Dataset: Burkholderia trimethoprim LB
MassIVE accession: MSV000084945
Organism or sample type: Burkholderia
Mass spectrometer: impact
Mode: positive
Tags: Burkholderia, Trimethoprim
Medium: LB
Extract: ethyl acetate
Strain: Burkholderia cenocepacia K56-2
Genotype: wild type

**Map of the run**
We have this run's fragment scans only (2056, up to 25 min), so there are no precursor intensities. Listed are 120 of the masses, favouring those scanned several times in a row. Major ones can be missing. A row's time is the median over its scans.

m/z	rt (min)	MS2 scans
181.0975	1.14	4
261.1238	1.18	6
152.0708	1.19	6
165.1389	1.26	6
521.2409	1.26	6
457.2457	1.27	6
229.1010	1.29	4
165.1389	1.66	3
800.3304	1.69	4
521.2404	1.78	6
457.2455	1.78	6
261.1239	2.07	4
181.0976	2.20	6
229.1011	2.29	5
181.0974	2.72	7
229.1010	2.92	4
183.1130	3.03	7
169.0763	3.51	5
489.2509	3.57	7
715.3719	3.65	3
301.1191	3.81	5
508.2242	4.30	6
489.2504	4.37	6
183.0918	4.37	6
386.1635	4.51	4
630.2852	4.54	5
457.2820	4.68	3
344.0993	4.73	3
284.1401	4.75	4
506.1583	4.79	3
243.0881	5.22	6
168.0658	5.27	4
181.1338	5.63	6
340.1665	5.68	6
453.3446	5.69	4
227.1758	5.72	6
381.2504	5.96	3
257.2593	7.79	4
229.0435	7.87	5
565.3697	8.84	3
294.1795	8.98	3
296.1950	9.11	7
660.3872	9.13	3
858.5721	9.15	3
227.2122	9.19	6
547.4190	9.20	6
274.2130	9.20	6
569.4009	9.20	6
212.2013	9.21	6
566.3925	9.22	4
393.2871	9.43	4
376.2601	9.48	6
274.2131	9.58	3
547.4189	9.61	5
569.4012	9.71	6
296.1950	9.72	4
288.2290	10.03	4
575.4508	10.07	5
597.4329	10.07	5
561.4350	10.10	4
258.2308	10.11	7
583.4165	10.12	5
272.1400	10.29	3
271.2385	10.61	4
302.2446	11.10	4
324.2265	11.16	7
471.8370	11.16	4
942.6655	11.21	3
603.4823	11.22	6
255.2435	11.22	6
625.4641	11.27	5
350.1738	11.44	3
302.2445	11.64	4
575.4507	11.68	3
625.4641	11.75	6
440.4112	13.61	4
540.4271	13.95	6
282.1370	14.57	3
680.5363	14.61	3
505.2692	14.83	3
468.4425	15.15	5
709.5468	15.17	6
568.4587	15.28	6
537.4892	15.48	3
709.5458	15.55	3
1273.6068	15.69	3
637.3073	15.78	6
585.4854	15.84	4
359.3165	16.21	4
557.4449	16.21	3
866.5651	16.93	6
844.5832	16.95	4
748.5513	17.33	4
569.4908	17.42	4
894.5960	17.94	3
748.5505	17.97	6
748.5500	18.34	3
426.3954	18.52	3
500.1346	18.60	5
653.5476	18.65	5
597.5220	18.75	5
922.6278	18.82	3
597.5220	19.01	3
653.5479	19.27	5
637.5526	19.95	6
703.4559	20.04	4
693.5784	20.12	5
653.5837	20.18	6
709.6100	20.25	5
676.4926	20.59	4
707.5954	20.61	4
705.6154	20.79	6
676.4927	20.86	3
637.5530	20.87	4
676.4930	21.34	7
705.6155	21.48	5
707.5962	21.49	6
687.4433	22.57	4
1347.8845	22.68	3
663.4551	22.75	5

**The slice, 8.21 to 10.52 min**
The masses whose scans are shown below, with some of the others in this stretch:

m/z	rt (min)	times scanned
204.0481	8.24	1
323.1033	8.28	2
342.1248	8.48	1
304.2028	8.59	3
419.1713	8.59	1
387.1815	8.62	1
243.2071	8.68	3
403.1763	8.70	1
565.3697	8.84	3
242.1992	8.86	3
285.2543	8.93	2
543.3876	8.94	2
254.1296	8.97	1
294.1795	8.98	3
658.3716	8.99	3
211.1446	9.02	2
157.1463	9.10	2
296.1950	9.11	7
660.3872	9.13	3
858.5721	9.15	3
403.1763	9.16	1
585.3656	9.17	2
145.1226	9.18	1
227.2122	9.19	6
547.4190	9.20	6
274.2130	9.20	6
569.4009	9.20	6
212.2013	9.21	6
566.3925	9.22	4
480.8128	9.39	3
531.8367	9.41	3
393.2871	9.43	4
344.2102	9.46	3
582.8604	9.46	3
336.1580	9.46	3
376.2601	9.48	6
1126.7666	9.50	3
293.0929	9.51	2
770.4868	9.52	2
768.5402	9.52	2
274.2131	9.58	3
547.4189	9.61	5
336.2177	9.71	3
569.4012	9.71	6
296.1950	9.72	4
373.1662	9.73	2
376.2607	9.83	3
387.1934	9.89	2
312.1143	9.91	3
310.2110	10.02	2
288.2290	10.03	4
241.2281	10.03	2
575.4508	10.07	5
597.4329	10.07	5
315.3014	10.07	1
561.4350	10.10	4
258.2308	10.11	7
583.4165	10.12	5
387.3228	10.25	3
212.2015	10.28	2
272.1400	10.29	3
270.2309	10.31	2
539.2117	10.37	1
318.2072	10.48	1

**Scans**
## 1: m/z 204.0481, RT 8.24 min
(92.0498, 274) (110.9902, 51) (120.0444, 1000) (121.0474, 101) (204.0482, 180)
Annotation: Composition C11H10NOS+; not identified further. Likely class: Benzene and substituted derivatives.
Peak formulas, by exact mass:
  204.0482 = precursor
  120.0444 = C7H6NO+ (loss of C4H4S)
  110.9902 = C5H3OS+ (loss of C6H7N)
  92.0498 = C6H6N+

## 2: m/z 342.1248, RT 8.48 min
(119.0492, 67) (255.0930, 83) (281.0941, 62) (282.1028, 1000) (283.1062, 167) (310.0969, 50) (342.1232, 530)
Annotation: C21H16N3O2+; most likely C21H15N3O2 as [M+H]+. No structure assigned.
Possible structures for C21H15N3O2 [M+H]+ (probability):
  COC(=O)c1cc2c([nH]c3ccccc32)c(-c2c[nH]c3ccccc23)n1, p=0.45
  COC(=O)c1cc2c([nH]c3ccccc32)c(-c2cc3ccccc3[nH]2)n1, p=0.17
  not listed, p=0.38
Peak formulas, by exact mass:
  342.1232 = precursor
  310.0969 = C20H12N3O+ (loss of CH4O)
  282.1028 = C19H12N3+ (loss of C2H4O2)
  119.0492 = C8H7O+

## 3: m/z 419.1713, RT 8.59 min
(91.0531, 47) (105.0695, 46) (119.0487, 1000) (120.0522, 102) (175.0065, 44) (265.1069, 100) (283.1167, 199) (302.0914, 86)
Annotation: C22H27O8+; most likely C22H26O8 as [M+H]+. No structure assigned. Likely class: Benzene and substituted derivatives.
Peak formulas, by exact mass:
  283.1167 = C14H19O6+
  265.1069 = C14H17O5+
  119.0487 = C8H7O+
  105.0695 = C8H9+
  91.0531 = C7H7+

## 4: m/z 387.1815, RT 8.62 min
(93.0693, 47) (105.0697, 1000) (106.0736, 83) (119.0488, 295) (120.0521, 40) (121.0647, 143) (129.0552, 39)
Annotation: Tentatively Cc1ccc(C2OC3COC(c4ccc(C)cc4)OC3C(C(O)CO)O2)cc1 (C22H26O6, [M+H]+).
Possible structures for C22H26O6 [M+H]+ (probability):
  Cc1ccc(C2OC3COC(c4ccc(C)cc4)OC3C(C(O)CO)O2)cc1, p=0.51
  Cc1ccc(C2OCC(C3OC(c4ccc(C)cc4)OC3C(O)CO)O2)cc1, p=0.05
  Cc1ccc(C2OCC(C(O)C(O)C3COC(c4ccc(C)cc4)O3)O2)cc1, p=0.04
  not listed, p=0.40
Peak formulas, by exact mass:
  121.0647 = C8H9O+
  119.0488 = C8H7O+
  105.0697 = C8H9+
  93.0693 = C7H9+

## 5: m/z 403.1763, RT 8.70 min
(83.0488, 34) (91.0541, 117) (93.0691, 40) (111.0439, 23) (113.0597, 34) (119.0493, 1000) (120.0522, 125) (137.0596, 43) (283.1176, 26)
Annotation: C22H27O7+; most likely C22H26O7 as [M+H]+. No structure assigned. Likely class: Benzene and substituted derivatives.
Possible structures for C22H26O7 [M+H]+ (probability):
  Cc1ccc(C2OC3COC(c4ccc(CO)cc4)OC3C(C(O)CO)O2)cc1 (in silico), p=0.06
  Cc1ccc(C2OCC3OC(c4ccc(CO)cc4)OC(C(O)CO)C3O2)cc1 (in silico), p=0.04
  Cc1ccc(C(=O)OCC(O)C(O)C(O)C2COC(c3ccc(C)cc3)O2)cc1 (in silico), p=0.04
  not listed, p=0.86
Peak formulas, by exact mass:
  137.0596 = C8H9O2+
  119.0493 = C8H7O+
  91.0541 = C7H7+

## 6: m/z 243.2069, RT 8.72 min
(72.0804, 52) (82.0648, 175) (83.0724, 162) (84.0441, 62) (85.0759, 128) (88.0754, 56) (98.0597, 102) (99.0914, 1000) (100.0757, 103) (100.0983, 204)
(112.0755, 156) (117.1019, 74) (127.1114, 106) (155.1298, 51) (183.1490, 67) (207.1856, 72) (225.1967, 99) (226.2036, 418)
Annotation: Best ion formula, uncertain: C13H27N2O2+.
Peak formulas, by exact mass:
  225.1967 = C13H25N2O+ (loss of H2O)
  207.1856 = C13H23N2+ (loss of 2 H2O)
  183.1490 = C10H19N2O+ (loss of C3H8O)
  127.1114 = C8H15O+
  117.1019 = C5H13N2O+
  112.0755 = C6H10NO+
  100.0757 = C5H10NO+
  99.0914 = C5H11N2+
  98.0597 = C5H8NO+
  88.0754 = C4H10NO+
  85.0759 = C4H9N2+
  84.0441 = C4H6NO+
  82.0648 = C5H8N+
  72.0804 = C4H10N+

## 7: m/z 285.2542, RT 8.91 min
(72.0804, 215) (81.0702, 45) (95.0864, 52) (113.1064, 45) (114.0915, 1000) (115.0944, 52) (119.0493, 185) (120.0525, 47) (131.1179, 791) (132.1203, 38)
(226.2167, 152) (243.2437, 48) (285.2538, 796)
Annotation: C16H33N2O2+; most likely C16H32N2O2 as [M+H]+. No structure assigned.
Possible structures for C16H32N2O2 [M+H]+ (probability):
  CCCCCCCCCC(=O)NCCCCNC(C)=O (in silico), p=0.21
  not listed, p=0.79
Peak formulas, by exact mass:
  285.2538 = precursor
  243.2437 = C14H31N2O+ (loss of C2H2O)
  226.2167 = C14H28NO+ (loss of C2H5NO)
  131.1179 = C6H15N2O+
  119.0493 = C8H7O+
  114.0915 = C6H12NO+
  113.1064 = C6H13N2+
  95.0864 = C7H11+
  81.0702 = C6H9+
  72.0804 = C4H10N+

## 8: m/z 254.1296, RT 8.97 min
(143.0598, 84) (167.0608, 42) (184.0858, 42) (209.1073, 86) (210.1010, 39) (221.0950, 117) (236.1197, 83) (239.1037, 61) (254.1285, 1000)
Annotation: C15H16N3O+; most likely C15H15N3O as [M+H]+. No structure assigned.
Peak formulas, by exact mass:
  254.1285 = precursor
  221.0950 = C14H11N3+•
  209.1073 = C14H13N2+ (loss of CH3NO)
  184.0858 = C11H10N3+ (loss of C4H6O)
  167.0608 = C11H7N2+ (loss of C4H9NO)
  143.0598 = C9H7N2+

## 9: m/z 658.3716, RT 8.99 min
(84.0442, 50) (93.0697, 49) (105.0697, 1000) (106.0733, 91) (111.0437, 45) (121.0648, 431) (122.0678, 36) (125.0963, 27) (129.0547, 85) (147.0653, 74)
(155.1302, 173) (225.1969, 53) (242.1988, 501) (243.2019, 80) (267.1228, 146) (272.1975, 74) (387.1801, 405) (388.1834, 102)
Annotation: Low-mass fragments fit 129.0547 C6H9O3+, 121.0648 C8H9O+, 105.0697 C8H9+. Ranked ion formulas (unconfirmed): C35H52N3O9+ 0.11. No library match.

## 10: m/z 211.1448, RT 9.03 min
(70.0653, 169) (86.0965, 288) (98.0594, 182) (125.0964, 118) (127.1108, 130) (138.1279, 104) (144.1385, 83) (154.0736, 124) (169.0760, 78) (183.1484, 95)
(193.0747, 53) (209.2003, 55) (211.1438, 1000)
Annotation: C11H18N2O2, [M+H]+: Cyclo(proline-leucine) or an isomer (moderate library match). N12CCCC1C(=O)NC(CC(C)C)C2=O. (Organic acids and derivatives / Carboxylic acids and derivatives).
Peak formulas, by exact mass:
  211.1438 = precursor
  183.1484 = C10H19N2O+ (loss of CO)
  154.0736 = C7H10N2O2+•
  138.1279 = C9H16N+ (loss of C2H3NO2)
  98.0594 = C5H8NO+
  86.0965 = C5H12N+
  70.0653 = C4H8N+

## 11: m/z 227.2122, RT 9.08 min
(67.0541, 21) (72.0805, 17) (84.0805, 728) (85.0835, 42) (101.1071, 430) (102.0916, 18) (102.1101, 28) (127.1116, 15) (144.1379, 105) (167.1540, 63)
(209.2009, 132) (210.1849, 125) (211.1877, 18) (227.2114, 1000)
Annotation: Level 3: related to the [M+H]+ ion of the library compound, CCCCCCCC(=O)NCCCCCN, with -H2 (-2.0157 Da). Formula C13H26N2O, [M+H]+. Most simply two fewer hydrogens (one more ring or double bond), position undetermined. The link is tentative.
Peak formulas, by exact mass:
  227.2114 = precursor
  210.1849 = C13H24NO+ (loss of NH3)
  144.1379 = C8H18NO+ (loss of C5H9N)
  127.1116 = C8H15O+
  101.1071 = C5H13N2+
  84.0805 = C5H10N+
  67.0541 = C5H7+

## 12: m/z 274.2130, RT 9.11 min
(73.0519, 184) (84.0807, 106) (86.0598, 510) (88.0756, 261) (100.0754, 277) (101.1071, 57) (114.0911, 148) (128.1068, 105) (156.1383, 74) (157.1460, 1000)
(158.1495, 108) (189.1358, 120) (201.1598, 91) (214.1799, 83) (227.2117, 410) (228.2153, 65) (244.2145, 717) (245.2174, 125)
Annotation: Fragin, C13H27N3O3, [M+H]+, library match (level 2). SMILES CCCCCCCC(=O)NCC(C(C)C)[N+]([O-])=NO. Belongs to Organic nitrogen compounds > Organonitrogen compounds.
Peak formulas, by exact mass:
  214.1799 = C12H24NO2+ (loss of CH4N2O)
  201.1598 = C10H21N2O2+ (loss of C3H7NO)
  156.1383 = C9H18NO+ (piece *CNC(=O)CCCCCCC)
  128.1068 = C7H14NO+
  114.0911 = C6H12NO+
  101.1071 = C5H13N2+
  100.0754 = C5H10NO+
  88.0756 = C4H10NO+
  86.0598 = C4H8NO+
  84.0807 = C5H10N+

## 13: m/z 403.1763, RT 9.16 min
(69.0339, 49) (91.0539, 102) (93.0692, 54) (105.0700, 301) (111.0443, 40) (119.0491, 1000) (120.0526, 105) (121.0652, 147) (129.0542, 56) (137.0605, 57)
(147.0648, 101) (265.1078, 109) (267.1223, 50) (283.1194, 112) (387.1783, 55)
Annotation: C22H27O7+; most likely C22H26O7 as [M+H]+. No structure assigned. Likely class: Benzene and substituted derivatives.
Possible structures for C22H26O7 [M+H]+ (probability):
  Cc1ccc(C2OC3COC(c4ccc(CO)cc4)OC3C(C(O)CO)O2)cc1 (in silico), p=0.06
  Cc1ccc(C2OCC3OC(c4ccc(CO)cc4)OC(C(O)CO)C3O2)cc1 (in silico), p=0.04
  Cc1ccc(C(=O)OCC(O)C(O)C(O)C2COC(c3ccc(C)cc3)O2)cc1 (in silico), p=0.04
  not listed, p=0.86
Peak formulas, by exact mass:
  267.1223 = C14H19O5+
  265.1078 = C14H17O5+
  147.0648 = C6H11O4+
  129.0542 = C6H9O3+
  121.0652 = C8H9O+
  119.0491 = C8H7O+
  111.0443 = C6H7O2+
  105.0700 = C8H9+
  93.0692 = C7H9+
  91.0539 = C7H7+
  69.0339 = C4H5O+

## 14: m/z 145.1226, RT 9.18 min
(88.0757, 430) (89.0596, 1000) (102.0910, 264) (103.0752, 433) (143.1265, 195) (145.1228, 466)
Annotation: C8H17O2+; most likely C8H16O2 as [M+H]+. No structure assigned.
Possible structures for C8H16O2 [M+H]+ (probability):
  octanoate, CCCCCCCC(=O)O, p=0.44
  Methyl heptanoate, CCCCCCC(=O)OC, p=0.16
  6-Methylheptanoic acid, CC(C)CCCCC(=O)O, p=0.05
  2-Methylheptanoic acid, CCCCCC(C)C(=O)O, p=0.05
  5-Methylheptanoic acid, CCC(C)CCCC(=O)O, p=0.04
  not listed, p=0.26
Peak formulas, by exact mass:
  145.1228 = precursor
  103.0752 = C5H11O2+ (loss of C3H6)

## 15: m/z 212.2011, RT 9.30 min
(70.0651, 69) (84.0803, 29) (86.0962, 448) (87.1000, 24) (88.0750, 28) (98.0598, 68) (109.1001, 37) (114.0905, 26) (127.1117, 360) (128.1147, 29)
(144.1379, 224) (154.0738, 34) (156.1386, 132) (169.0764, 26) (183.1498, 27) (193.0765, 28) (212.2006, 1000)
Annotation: Composition C13H26NO+; not identified further.
Peak formulas, by exact mass:
  212.2006 = precursor
  156.1386 = C9H18NO+ (loss of C4H8)
  144.1379 = C8H18NO+ (loss of C5H8)
  127.1117 = C8H15O+ (loss of C5H11N)
  114.0905 = C6H12NO+ (loss of C7H14)
  109.1001 = C8H13+
  98.0598 = C5H8NO+
  88.0750 = C4H10NO+
  86.0962 = C5H12N+
  84.0803 = C5H10N+
  70.0651 = C4H8N+

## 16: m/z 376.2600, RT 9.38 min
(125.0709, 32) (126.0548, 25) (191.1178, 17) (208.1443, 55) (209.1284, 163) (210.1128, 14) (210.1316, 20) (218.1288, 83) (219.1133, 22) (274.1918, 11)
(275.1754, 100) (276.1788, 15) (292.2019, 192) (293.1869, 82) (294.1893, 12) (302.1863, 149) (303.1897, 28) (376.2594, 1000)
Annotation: Composition C21H34N3O3+; not identified further. Likely class: Benzene and substituted derivatives.
Peak formulas, by exact mass:
  376.2594 = precursor
  302.1863 = C17H24N3O2+ (loss of C4H10O)
  293.1869 = C19H23N3+•
  292.2019 = C16H26N3O2+ (loss of C5H8O)
  275.1754 = C16H23N2O2+
  274.1918 = C16H24N3O+
  219.1133 = C12H15N2O2+
  218.1288 = C12H16N3O+
  210.1128 = C11H16NO3+
  209.1284 = C11H17N2O2+
  208.1443 = C11H18N3O+
  191.1178 = C11H15N2O+
  126.0548 = C6H8NO2+
  125.0709 = C6H9N2O+

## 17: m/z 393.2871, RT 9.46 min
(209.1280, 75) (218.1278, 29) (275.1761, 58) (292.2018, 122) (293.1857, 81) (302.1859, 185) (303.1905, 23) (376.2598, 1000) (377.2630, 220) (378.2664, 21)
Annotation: Composition C21H37N4O3+; not identified further. Likely class: Benzene and substituted derivatives.
Peak formulas, by exact mass:
  376.2598 = C21H34N3O3+ (loss of NH3)
  302.1859 = C19H26O3+•
  293.1857 = C16H25N2O3+
  292.2018 = C16H26N3O2+
  275.1761 = C16H23N2O2+
  209.1280 = C11H17N2O2+

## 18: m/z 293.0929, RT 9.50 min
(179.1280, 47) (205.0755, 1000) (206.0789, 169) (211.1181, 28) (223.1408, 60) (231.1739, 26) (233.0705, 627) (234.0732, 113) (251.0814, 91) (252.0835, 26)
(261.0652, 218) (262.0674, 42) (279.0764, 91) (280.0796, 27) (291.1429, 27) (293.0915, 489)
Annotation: C17H13N2O3+; most likely C17H12N2O3 as [M+H]+. No structure assigned.
Possible structures for C17H12N2O3 [M+H]+ (probability):
  Phaitanthrin e, COC(=O)c1c2ccccc2n2c(=O)c3ccccc3[nH]c12, p=0.08
  COC(=O)c1cc(O)c2nccc3c2c1Nc1ccccc1-3 (in silico), p=0.07
  COC(=O)c1cccc2c1[nH]c1c(=O)c3ccccc3[nH]c12, p=0.06
  methyl 1-(furan-3-yl)-9H-pyrido[3,4-b]indole-3-carboxylate, COC(=O)c1cc2c([nH]c3ccccc32)c(-c2ccoc2)n1, p=0.04
  not listed, p=0.75
Peak formulas, by exact mass:
  293.0915 = precursor
  279.0764 = C16H11N2O3+ (loss of CH2)
  261.0652 = C16H9N2O2+ (loss of CH4O)
  251.0814 = C15H11N2O2+ (loss of C2H2O)
  233.0705 = C15H9N2O+ (loss of C2H4O2)
  205.0755 = C14H9N2+ (loss of C3H4O3)

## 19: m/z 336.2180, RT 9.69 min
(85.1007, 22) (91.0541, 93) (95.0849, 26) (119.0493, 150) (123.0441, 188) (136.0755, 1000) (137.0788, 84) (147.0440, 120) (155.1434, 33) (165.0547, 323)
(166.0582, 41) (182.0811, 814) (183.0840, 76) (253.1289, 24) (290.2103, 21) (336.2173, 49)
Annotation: [M+H]+, C19H29NO4, CCCCCCCCCC(=O)NC(Cc1ccc(O)cc1)C(=O)O, C10:0 N-Acyl Tyrosine [level 2]. Belongs to Carboxylic acids and derivatives.
Peak formulas, by exact mass:
  336.2173 = precursor
  290.2103 = C18H28NO2+ (loss of CH2O2)
  182.0811 = C9H12NO3+ (piece *NC(Cc1ccc(O)cc1)C(=O)O)
  165.0547 = C9H9O3+ (piece *C(Cc1ccc(O)cc1)C(=O)O)
  155.1434 = C10H19O+ (piece *C(=O)CCCCCCCCC)
  147.0440 = C9H7O2+
  136.0755 = C8H10NO+ tyrosine immonium
  123.0441 = C7H7O2+
  119.0493 = C8H7O+
  95.0849 = C7H11+
  91.0541 = C7H7+ benzyl/tropylium
  85.1007 = C6H13+ (piece *CCCCCC)

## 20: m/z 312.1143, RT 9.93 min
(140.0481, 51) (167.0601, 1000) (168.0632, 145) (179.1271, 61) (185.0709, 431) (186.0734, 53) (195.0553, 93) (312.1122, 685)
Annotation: C20H14N3O+; most likely C20H13N3O as [M+H]+. No structure assigned.
Possible structures for C20H13N3O [M+H]+ (probability):
  (1H-Indol-3-yl)(9H-pyrido[3,4-b]indol-1-yl)methanone, O=C(c1c[nH]c2ccccc12)c1nccc2c1[nH]c1ccccc12, p=0.50
  Marinoquinoline F, O=C(c1c[nH]c2ccccc12)c1nc2ccccc2c2cc[nH]c12, p=0.12
  not listed, p=0.38
Peak formulas, by exact mass:
  312.1122 = precursor
  195.0553 = C12H7N2O+
  185.0709 = C11H9N2O+
  167.0601 = C11H7N2+

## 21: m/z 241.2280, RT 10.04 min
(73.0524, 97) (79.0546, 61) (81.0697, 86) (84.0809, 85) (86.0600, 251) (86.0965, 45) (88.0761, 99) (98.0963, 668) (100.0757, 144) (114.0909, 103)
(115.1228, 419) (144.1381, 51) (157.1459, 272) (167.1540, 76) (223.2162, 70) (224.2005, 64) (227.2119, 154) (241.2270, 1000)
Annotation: Best ion formula, uncertain: C14H29N2O+.
Peak formulas, by exact mass:
  241.2270 = precursor
  227.2119 = C13H27N2O+ (loss of CH2)
  224.2005 = C14H26NO+ (loss of NH3)
  223.2162 = C14H27N2+ (loss of H2O)
  167.1540 = C10H19N2+ (loss of C4H10O)
  144.1381 = C8H18NO+ (loss of C6H11N)
  115.1228 = C6H15N2+
  114.0909 = C6H12NO+
  100.0757 = C5H10NO+
  98.0963 = C6H12N+
  88.0761 = C4H10NO+
  86.0965 = C5H12N+
  86.0600 = C4H8NO+
  84.0809 = C5H10N+
  81.0697 = C6H9+
  79.0546 = C6H7+

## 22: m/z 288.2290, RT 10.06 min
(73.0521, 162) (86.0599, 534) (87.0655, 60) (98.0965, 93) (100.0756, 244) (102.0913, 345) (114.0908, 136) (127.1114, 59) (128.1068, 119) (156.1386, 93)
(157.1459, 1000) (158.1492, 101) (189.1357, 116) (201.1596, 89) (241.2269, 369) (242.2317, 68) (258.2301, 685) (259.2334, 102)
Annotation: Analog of Fragin (CCCCCCCC(=O)NCC(C(C)C)[N+]([O-])=NO); mass difference +14.0157, +CH2. That gives C14H29N3O3 ([M+H]+). Suggests one more CH2 (methylated form or homolog).
Peak formulas, by exact mass:
  201.1596 = C10H21N2O2+ (loss of C4H9NO)
  156.1386 = C9H18NO+
  128.1068 = C7H14NO+
  127.1114 = C8H15O+
  114.0908 = C6H12NO+
  102.0913 = C5H12NO+
  100.0756 = C5H10NO+
  98.0965 = C6H12N+
  86.0599 = C4H8NO+

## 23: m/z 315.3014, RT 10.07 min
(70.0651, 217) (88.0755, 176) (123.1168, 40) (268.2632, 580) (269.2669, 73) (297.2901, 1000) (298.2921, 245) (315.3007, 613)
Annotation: C18H39N2O2+; most likely C18H38N2O2 as [M+H]+. No structure assigned.
Peak formulas, by exact mass:
  315.3007 = precursor
  297.2901 = C18H37N2O+ (loss of H2O)
  268.2632 = C17H34NO+ (loss of CH5NO)
  88.0755 = C4H10NO+
  70.0651 = C4H8N+

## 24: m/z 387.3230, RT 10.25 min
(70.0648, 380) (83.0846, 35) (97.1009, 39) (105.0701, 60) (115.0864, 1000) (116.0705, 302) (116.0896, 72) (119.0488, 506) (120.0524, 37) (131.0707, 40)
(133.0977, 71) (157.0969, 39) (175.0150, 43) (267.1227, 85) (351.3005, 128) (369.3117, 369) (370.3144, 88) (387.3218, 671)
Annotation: Composition C21H43N2O4+; not identified further. Likely class: Carboxylic acids and derivatives.
Peak formulas, by exact mass:
  387.3218 = precursor
  369.3117 = C21H41N2O3+ (loss of H2O)
  351.3005 = C21H39N2O2+ (loss of 2 H2O)
  133.0977 = C5H13N2O2+
  119.0488 = C8H7O+
  116.0705 = C5H10NO2+
  115.0864 = C5H11N2O+
  105.0701 = C8H9+
  70.0648 = C4H8N+

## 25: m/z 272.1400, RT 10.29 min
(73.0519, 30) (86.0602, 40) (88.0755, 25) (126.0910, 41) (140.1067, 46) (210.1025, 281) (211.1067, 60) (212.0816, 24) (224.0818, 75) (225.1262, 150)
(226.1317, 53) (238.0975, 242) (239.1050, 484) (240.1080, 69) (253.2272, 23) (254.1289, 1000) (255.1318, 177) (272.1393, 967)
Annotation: C15H18N3O2+; most likely C15H17N3O2 as [M+H]+. No structure assigned.
Peak formulas, by exact mass:
  272.1393 = precursor
  254.1289 = C15H16N3O+ (loss of H2O)
  239.1050 = C14H13N3O+•
  238.0975 = C14H12N3O+
  225.1262 = C14H15N3+•
  224.0818 = C13H10N3O+
  210.1025 = C13H12N3+ (loss of C2H6O2)
  140.1067 = C8H14NO+
  126.0910 = C7H12NO+
  86.0602 = C4H8NO+

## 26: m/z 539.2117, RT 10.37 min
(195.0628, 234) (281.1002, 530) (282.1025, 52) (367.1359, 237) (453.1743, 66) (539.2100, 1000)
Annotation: Composition C24H36NaO12+; not identified further.
Peak formulas, by exact mass:
  539.2100 = precursor
  367.1359 = C16H24NaO8+
  281.1002 = C12H18NaO6+
  195.0628 = C8H12NaO4+

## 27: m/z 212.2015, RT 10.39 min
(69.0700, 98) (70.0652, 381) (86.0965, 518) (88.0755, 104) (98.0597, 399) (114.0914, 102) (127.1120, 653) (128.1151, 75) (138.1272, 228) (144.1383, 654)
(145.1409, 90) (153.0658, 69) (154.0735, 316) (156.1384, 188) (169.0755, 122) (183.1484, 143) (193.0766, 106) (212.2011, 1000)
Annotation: Composition C13H26NO+; not identified further.
Peak formulas, by exact mass:
  212.2011 = precursor
  156.1384 = C9H18NO+ (loss of C4H8)
  144.1383 = C8H18NO+ (loss of C5H8)
  138.1272 = C9H16N+ (loss of C4H10O)
  127.1120 = C8H15O+ (loss of C5H11N)
  114.0914 = C6H12NO+ (loss of C7H14)
  98.0597 = C5H8NO+
  88.0755 = C4H10NO+
  86.0965 = C5H12N+
  70.0652 = C4H8N+
  69.0700 = C5H9+

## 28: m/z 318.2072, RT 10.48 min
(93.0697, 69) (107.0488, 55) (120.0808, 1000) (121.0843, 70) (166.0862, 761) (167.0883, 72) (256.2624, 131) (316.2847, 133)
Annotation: Composition C19H28NO3+; not identified further. Likely class: Carboxylic acids and derivatives.
Peak formulas, by exact mass:
  166.0862 = C9H12NO2+
  120.0808 = C8H10N+
  107.0488 = C7H7O+
  93.0697 = C7H9+

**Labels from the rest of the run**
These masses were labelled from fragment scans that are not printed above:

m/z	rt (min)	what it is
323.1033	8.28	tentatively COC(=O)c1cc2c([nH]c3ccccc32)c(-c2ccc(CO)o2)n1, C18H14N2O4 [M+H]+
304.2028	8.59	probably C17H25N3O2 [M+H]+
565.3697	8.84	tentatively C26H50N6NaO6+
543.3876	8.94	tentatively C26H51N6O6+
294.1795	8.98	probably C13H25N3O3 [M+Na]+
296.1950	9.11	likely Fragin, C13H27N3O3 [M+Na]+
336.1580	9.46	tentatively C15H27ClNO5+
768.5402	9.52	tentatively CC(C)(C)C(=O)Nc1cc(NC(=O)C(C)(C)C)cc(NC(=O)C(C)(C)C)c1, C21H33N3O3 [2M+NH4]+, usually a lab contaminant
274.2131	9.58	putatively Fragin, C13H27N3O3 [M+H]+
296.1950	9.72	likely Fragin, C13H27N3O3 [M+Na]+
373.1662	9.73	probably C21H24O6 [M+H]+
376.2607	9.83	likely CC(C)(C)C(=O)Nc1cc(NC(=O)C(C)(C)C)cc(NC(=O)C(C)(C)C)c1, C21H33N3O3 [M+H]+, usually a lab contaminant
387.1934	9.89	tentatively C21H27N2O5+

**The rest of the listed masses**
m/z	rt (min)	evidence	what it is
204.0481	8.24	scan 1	C11H10NOS+
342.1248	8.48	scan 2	probably C21H15N3O2 [M+H]+
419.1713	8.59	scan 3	probably C22H26O8 [M+H]+
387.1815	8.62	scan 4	tentatively Cc1ccc(C2OC3COC(c4ccc(C)cc4)OC3C(C(O)CO)O2)cc1, C22H26O6 [M+H]+
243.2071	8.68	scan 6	tentatively C13H27N2O2+
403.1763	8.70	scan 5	probably C22H26O7 [M+H]+
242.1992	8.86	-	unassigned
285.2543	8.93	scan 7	probably C16H32N2O2 [M+H]+
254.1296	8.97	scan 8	probably C15H15N3O [M+H]+
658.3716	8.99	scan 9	unassigned
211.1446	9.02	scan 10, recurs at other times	tentatively Cyclo(proline-leucine) or an isomer, C11H18N2O2 [M+H]+ (perhaps background, or a peak's tail)
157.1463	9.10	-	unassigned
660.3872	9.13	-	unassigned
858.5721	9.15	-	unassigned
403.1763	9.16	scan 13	probably C22H26O7 [M+H]+
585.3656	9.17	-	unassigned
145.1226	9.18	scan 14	probably C8H16O2 [M+H]+
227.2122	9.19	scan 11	probably C13H26N2O [M+H]+
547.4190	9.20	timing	probably [2M+H]+ of the molecule that gives 274.2130 (putatively Fragin)
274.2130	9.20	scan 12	putatively Fragin, C13H27N3O3 [M+H]+
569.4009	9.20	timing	probably [2M+Na]+ of the molecule that gives 274.2130 (putatively Fragin)
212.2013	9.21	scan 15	C13H26NO+
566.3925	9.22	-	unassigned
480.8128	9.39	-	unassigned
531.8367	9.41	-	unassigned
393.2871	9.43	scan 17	C21H37N4O3+
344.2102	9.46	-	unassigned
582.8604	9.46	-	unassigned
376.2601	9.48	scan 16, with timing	probably [M+H]+ of the molecule that gives 768.5402 (C21H33N3O3), usually a lab contaminant
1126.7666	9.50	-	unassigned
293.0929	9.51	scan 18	probably C17H12N2O3 [M+H]+
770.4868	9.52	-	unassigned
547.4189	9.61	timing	probably [2M+H]+ of the molecule that gives 274.2131 (putatively Fragin)
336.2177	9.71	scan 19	putatively C10:0 N-Acyl Tyrosine, C19H29NO4 [M+H]+
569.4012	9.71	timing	probably [2M+Na]+ of the molecule that gives 296.1950 (likely Fragin)
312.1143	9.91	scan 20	probably C20H13N3O [M+H]+
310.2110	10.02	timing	probably [M+Na]+ of the molecule that gives 288.2290 (C14H29N3O3)
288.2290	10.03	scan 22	probably C14H29N3O3 [M+H]+
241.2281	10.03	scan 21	tentatively C14H29N2O+
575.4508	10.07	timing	probably [2M+H]+ of the molecule that gives 288.2290 (C14H29N3O3)
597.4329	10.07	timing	probably [2M+Na]+ of the molecule that gives 288.2290 (C14H29N3O3)
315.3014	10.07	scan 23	probably C18H38N2O2 [M+H]+
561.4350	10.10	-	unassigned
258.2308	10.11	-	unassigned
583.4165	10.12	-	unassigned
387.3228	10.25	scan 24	C21H43N2O4+
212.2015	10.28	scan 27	C13H26NO+
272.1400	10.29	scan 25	probably C15H17N3O2 [M+H]+
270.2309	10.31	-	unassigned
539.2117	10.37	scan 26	C24H36NaO12+
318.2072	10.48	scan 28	C19H28NO3+

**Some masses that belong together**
- At 9.20 min, 3 masses probably come from one molecule, putatively Fragin (C13H27N3O3): 274.2130 [M+H]+, 547.4190 [2M+H]+ and 569.4009 [2M+Na]+.
- At 9.52 min, 2 masses probably come from one molecule, tentatively CC(C)(C)C(=O)Nc1cc(NC(=O)C(C)(C)C)cc(NC(=O)C(C)(C)C)c1 (C21H33N3O3), usually a lab contaminant: 768.5402 [2M+NH4]+ and 376.2601 [M+H]+.
- At 9.58 min, 2 masses probably come from one molecule, putatively Fragin (C13H27N3O3): 274.2131 [M+H]+ and 547.4189 [2M+H]+.
- At 9.72 min, 2 masses probably come from one molecule, likely Fragin (C13H27N3O3): 296.1950 [M+Na]+ and 569.4012 [2M+Na]+.
- At 10.03 min, 4 masses probably come from one molecule, C14H29N3O3: 288.2290 [M+H]+, 310.2110 [M+Na]+, 575.4508 [2M+H]+ and 597.4329 [2M+Na]+.